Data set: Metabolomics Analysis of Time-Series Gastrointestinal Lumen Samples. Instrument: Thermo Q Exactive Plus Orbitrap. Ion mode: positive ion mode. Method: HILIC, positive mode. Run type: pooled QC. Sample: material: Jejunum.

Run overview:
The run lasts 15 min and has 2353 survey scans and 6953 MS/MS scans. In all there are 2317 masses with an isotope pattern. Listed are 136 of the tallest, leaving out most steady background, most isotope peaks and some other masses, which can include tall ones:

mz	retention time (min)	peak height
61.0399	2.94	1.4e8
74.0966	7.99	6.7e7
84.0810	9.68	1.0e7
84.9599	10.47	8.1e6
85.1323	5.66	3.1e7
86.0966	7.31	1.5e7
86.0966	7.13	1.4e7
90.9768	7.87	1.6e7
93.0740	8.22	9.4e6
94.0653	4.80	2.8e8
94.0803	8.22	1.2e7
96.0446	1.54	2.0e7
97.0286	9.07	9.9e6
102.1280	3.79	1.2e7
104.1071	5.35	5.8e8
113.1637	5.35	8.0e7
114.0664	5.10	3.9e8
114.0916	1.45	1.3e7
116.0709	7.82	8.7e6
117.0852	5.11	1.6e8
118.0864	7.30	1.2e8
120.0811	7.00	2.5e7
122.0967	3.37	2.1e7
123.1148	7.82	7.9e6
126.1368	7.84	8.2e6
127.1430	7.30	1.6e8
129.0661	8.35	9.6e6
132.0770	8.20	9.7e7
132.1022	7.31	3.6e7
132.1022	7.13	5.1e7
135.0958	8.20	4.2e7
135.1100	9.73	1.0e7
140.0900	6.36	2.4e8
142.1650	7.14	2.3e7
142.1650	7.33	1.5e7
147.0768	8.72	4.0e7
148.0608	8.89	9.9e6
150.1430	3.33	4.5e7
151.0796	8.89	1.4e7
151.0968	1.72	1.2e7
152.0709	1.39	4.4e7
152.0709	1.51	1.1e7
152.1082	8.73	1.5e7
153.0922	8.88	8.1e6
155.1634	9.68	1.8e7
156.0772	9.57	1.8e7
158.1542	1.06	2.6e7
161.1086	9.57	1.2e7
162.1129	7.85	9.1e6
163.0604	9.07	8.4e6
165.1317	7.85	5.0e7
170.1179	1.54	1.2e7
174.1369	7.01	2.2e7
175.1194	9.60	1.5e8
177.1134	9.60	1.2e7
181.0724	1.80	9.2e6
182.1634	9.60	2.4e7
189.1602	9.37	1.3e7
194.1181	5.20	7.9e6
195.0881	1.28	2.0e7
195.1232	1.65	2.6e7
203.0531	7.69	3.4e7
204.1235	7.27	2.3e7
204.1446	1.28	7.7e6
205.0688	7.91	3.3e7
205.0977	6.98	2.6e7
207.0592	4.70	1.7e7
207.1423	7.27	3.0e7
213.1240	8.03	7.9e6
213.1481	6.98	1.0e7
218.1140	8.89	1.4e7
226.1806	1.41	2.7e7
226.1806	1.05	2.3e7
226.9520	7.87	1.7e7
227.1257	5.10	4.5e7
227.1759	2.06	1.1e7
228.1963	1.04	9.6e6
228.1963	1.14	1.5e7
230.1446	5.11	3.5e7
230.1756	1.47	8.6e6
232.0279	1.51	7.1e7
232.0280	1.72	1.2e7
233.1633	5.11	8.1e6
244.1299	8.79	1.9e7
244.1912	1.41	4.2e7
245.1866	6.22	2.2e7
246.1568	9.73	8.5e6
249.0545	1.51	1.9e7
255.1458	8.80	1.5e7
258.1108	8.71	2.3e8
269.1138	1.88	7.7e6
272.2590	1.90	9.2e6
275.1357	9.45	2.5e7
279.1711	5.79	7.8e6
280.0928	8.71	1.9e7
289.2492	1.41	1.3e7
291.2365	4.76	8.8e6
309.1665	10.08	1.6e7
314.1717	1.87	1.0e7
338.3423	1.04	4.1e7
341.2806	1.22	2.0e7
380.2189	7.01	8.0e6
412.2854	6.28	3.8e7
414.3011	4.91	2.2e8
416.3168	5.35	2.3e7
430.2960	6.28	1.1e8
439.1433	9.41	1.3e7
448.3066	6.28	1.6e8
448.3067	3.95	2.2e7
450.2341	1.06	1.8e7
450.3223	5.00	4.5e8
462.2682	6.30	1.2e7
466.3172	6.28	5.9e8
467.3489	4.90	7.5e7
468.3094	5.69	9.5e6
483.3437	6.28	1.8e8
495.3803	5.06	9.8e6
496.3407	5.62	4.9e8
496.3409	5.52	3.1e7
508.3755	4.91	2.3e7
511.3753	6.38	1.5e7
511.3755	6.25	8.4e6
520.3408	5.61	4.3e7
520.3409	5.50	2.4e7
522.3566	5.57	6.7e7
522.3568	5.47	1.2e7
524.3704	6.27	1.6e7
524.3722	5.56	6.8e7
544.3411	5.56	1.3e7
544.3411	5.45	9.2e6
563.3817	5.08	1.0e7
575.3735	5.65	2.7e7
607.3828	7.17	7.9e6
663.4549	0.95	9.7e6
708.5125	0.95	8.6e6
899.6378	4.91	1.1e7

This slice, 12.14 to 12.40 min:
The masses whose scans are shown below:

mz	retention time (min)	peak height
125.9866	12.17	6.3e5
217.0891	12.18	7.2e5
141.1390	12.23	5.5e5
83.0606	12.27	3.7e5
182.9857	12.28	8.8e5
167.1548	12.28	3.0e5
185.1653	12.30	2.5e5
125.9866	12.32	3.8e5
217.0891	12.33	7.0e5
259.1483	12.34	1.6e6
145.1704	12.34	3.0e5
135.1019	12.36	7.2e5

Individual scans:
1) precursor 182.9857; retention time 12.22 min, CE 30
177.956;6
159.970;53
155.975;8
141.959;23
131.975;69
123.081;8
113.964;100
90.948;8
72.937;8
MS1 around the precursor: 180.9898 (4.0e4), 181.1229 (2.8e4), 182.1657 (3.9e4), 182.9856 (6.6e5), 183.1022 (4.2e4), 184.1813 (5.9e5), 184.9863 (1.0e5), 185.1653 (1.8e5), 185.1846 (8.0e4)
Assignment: Reads as inorganic or metal-containing ion.

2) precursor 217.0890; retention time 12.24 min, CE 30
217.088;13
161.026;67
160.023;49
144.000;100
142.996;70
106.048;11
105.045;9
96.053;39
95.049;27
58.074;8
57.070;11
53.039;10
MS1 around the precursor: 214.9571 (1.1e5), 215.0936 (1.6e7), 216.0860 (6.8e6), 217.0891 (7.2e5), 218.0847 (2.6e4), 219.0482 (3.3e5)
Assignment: Reads as magnesium adduct ion (MgC4H16N3O4Na+).

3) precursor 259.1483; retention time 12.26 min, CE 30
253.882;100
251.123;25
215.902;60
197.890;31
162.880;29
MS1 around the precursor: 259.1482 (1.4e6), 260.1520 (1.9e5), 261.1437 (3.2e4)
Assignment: Reads as inorganic or metal-containing ion. This scan alone may not settle the call.

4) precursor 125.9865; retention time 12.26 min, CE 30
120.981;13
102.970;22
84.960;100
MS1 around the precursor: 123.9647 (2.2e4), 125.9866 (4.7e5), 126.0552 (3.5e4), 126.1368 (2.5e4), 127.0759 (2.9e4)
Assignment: Reads as calcium adduct ion (CaC3H4NO2+).

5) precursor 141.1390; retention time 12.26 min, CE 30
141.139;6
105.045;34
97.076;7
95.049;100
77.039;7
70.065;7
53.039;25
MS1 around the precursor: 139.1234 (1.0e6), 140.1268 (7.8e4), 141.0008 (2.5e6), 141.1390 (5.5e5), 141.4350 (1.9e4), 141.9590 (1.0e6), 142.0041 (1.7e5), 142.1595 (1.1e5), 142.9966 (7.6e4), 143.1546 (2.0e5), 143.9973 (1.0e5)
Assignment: Ion C8H17N2+, likely [M+H]+ of C8H16N2; structure open. Much of the strong signal is not assigned to this ion. The spectrum may be mixed.

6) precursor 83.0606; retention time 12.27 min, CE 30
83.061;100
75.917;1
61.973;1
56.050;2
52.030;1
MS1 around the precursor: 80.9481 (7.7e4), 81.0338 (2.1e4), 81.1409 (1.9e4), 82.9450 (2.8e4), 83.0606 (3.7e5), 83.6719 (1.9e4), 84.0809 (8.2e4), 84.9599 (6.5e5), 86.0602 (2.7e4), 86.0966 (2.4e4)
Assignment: Ion C4H7N2+, likely [M+H]+ of C4H6N2; structure open.

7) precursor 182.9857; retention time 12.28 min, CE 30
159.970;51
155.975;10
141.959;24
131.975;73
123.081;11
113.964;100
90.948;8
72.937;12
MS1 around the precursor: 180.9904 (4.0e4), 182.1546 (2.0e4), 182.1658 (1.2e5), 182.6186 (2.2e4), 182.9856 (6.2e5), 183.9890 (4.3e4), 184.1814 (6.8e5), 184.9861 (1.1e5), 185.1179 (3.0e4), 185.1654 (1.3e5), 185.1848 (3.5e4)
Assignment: Reads as inorganic or metal-containing ion.

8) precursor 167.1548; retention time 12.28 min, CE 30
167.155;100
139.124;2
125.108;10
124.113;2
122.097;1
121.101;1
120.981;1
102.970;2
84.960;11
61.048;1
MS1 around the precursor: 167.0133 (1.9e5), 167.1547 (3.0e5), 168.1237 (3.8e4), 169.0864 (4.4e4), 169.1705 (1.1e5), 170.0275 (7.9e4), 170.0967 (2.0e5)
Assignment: The ion is C10H19N2+.

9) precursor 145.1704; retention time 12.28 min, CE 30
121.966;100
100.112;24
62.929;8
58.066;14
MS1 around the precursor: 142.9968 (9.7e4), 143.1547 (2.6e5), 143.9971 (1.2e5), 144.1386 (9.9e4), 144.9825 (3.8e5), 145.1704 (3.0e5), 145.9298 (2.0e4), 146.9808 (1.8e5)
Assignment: Ion formula probably C8H21N2+. Much of the strong signal is not assigned to this ion. The spectrum may be mixed.

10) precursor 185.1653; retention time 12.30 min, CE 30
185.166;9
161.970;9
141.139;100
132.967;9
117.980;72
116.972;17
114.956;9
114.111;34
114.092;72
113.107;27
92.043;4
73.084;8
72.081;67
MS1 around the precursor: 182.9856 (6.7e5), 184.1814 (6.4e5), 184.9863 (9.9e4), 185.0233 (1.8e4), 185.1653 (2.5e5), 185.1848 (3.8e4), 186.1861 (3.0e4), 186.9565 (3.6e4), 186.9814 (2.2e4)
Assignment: The ion is C10H21N2O+.
Peak assignments: 185.166 C10H21N2O+ (precursor); 141.139 C8H17N2+ (C2H4O lost); 114.092 C6H12NO+ (C4H9N lost); 113.107 C6H13N2+ (C4H8O lost); 72.081 C4H10N+

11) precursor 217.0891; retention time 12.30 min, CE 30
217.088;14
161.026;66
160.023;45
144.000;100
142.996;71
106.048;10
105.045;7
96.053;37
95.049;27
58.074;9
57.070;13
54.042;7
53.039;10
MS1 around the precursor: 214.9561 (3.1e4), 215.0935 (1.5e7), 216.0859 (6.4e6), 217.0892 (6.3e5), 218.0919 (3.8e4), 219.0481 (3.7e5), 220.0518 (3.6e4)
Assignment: Reads as magnesium adduct ion (MgC4H16N3O4Na+).

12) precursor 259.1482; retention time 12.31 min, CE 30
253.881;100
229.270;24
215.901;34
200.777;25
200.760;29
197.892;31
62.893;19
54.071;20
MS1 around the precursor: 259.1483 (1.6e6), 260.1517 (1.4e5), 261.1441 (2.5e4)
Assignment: Reads as inorganic or metal-containing ion. This scan alone may not settle the call.

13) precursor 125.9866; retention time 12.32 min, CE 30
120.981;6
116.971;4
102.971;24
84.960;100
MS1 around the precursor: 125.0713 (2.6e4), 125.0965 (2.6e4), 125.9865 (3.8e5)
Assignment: Reads as calcium adduct ion (CaC3H4NO2+).

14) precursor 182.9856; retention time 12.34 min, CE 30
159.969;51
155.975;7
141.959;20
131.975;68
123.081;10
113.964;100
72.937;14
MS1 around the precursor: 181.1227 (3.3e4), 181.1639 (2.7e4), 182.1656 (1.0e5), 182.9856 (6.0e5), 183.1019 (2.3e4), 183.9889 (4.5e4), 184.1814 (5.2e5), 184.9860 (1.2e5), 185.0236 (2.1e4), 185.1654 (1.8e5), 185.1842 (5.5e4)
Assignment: Reads as inorganic or metal-containing ion.

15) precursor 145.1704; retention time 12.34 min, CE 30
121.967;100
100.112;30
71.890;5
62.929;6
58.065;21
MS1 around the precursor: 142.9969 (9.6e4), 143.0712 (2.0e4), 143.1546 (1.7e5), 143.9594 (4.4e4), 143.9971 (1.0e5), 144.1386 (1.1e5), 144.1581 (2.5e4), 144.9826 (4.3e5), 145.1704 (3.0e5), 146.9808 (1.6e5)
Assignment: Ion C8H21N2+, likely [M+H]+ of C8H20N2; structure open. Much of the strong signal is not assigned to this ion. The spectrum may be mixed.

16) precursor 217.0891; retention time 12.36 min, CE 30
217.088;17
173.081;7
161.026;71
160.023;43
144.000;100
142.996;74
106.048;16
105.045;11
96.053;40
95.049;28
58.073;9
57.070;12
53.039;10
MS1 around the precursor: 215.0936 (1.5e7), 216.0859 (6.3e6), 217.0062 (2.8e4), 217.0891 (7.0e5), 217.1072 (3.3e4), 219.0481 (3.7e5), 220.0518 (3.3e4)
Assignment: Reads as magnesium adduct ion (MgC4H16N3O4Na+).

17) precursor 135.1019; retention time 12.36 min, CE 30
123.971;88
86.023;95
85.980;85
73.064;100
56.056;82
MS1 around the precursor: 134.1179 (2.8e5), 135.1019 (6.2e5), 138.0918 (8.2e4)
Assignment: Ion C6H15O3+, likely [M+H]+ of C6H14O3; structure open. Much of the strong signal is not assigned to this ion.

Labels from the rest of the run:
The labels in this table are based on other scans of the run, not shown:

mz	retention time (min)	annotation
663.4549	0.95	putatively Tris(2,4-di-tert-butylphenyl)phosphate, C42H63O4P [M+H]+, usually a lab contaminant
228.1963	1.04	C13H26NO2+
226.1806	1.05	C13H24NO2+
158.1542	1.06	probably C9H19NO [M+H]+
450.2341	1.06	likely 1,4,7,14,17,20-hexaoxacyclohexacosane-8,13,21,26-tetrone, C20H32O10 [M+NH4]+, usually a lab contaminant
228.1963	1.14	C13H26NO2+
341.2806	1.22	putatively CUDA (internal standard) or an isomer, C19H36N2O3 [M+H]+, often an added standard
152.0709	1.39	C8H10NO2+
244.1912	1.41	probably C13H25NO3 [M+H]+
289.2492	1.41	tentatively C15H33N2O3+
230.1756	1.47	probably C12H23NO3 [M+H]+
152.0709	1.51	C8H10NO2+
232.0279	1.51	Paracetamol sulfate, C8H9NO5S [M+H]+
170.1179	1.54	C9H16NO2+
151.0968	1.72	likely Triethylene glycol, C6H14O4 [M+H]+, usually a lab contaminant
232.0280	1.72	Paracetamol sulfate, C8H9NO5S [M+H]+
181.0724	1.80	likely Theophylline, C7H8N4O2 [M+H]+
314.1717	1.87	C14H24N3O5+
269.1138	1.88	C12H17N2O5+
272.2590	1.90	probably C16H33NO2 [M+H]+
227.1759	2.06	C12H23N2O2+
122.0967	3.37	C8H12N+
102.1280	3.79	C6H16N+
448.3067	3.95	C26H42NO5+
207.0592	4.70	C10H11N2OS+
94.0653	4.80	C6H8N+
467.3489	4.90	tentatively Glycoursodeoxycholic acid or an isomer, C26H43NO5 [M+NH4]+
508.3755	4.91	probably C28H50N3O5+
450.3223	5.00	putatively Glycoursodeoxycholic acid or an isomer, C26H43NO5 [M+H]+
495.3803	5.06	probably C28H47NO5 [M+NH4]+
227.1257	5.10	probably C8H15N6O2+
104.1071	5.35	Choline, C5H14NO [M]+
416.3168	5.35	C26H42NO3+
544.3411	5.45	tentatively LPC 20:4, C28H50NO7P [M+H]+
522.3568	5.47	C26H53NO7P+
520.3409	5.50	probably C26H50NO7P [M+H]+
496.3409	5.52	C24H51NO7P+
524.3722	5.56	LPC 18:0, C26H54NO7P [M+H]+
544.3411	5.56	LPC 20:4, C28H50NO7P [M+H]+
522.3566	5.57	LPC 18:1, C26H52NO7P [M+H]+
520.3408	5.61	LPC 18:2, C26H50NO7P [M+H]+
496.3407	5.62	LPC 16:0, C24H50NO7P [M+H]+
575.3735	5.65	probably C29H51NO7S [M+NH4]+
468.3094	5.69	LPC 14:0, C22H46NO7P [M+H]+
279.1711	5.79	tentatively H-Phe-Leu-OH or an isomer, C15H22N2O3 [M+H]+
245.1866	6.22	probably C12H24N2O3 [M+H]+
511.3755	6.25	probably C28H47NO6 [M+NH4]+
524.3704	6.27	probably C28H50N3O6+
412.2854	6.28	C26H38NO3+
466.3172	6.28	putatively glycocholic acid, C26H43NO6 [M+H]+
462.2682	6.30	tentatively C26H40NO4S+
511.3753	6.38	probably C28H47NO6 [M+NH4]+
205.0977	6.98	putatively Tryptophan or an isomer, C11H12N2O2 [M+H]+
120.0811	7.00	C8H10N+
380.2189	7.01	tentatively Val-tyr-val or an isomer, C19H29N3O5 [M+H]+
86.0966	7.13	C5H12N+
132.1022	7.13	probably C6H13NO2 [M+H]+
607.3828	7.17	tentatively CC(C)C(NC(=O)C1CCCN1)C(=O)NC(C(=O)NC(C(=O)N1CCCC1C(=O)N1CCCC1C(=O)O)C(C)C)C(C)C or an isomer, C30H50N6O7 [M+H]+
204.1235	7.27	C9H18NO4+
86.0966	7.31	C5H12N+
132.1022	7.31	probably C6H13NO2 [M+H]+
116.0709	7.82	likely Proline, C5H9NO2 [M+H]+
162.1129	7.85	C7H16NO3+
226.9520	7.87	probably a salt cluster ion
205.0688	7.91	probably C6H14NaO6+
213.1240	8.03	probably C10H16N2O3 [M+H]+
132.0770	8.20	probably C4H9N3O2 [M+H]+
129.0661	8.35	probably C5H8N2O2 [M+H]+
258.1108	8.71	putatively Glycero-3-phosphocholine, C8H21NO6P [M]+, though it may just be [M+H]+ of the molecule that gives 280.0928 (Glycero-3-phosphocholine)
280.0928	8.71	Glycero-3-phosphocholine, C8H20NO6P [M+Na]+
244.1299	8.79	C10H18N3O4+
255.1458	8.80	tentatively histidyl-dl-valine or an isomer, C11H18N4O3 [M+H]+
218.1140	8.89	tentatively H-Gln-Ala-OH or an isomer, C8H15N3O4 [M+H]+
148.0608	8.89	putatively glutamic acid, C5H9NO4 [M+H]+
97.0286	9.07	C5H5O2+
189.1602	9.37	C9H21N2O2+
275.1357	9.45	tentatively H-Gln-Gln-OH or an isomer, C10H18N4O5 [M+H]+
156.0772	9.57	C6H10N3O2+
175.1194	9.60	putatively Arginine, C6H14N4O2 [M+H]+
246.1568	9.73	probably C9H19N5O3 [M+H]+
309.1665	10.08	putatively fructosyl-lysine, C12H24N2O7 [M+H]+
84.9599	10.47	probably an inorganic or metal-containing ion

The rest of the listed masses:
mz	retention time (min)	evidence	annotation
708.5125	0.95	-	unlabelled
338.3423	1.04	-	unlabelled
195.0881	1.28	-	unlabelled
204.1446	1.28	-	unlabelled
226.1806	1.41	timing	probably [M+H-H2O]+ of the molecule that gives 244.1912 (C13H25NO3)
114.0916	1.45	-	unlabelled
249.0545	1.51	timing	probably [M+NH4]+ of the molecule that gives 232.0279 (Paracetamol sulfate)
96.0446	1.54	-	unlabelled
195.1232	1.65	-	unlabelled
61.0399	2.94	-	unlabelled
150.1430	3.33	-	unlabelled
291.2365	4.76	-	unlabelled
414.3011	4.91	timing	probably [M+H-2H2O]+ of the molecule that gives 467.3489 (tentatively Glycoursodeoxycholic acid or an isomer)
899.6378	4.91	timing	probably [2M+H]+ of the molecule that gives 467.3489 (tentatively Glycoursodeoxycholic acid or an isomer)
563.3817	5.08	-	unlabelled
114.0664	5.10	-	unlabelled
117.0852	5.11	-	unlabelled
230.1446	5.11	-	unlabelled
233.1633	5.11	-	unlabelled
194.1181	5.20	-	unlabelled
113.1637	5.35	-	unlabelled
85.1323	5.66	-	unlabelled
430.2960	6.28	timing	probably [M+H-2H2O]+ of the molecule that gives 466.3172 (putatively glycocholic acid)
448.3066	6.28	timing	probably [M+H-H2O]+ of the molecule that gives 466.3172 (putatively glycocholic acid)
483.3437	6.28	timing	probably [M+NH4]+ of the molecule that gives 466.3172 (putatively glycocholic acid)
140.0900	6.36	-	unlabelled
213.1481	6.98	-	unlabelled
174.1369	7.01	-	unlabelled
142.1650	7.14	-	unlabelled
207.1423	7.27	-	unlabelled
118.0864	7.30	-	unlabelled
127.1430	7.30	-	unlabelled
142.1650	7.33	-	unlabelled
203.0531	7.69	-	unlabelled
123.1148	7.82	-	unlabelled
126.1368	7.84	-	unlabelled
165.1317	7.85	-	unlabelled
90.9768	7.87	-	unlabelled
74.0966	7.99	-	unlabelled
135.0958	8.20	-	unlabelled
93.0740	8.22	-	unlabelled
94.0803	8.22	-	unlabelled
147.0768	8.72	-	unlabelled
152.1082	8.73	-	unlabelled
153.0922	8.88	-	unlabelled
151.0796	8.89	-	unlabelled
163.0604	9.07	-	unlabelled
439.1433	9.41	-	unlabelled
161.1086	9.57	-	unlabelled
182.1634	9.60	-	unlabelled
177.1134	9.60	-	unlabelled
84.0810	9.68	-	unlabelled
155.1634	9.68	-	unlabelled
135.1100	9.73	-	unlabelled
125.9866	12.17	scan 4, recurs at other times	probably a calcium adduct ion (perhaps background, or a peak's tail)
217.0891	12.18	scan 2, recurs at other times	probably a magnesium adduct ion (perhaps background, or a peak's tail)
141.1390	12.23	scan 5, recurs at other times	probably C8H16N2 [M+H]+ (the spectrum may be mixed) (perhaps background, or a peak's tail)
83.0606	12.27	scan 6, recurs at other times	probably C4H6N2 [M+H]+ (perhaps background, or a peak's tail)
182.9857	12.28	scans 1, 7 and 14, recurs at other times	probably an inorganic or metal-containing ion (perhaps background, or a peak's tail)
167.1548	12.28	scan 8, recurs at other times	probably C10H19N2+ (perhaps background, or a peak's tail)
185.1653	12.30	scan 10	C10H21N2O+
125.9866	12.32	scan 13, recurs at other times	probably a calcium adduct ion (perhaps background, or a peak's tail)
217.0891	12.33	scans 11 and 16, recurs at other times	probably a magnesium adduct ion (perhaps background, or a peak's tail)
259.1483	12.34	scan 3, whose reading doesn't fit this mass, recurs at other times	unlabelled (perhaps background, or a peak's tail)
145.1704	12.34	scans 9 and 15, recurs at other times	probably C8H20N2 [M+H]+ (the spectrum may be mixed) (perhaps background, or a peak's tail)
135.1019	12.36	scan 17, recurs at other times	probably C6H14O3 [M+H]+ (the spectrum may be mixed) (perhaps background, or a peak's tail)

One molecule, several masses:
- At 1.41 min, 2 masses probably come from one molecule, C13H25NO3: 244.1912 [M+H]+ and 226.1806 [M+H-H2O]+.
- At 1.51 min, 2 masses probably come from one molecule, Paracetamol sulfate (C8H9NO5S): 232.0279 [M+H]+ and 249.0545 [M+NH4]+.
- At 4.90 min, 3 masses probably come from one molecule, tentatively Glycoursodeoxycholic acid or an isomer (C26H43NO5): 467.3489 [M+NH4]+, 414.3011 [M+H-2H2O]+ and 899.6378 [2M+H]+.
- At 6.28 min, 4 masses probably come from one molecule, putatively glycocholic acid (C26H43NO6): 466.3172 [M+H]+, 483.3437 [M+NH4]+, 448.3066 [M+H-H2O]+ and 430.2960 [M+H-2H2O]+.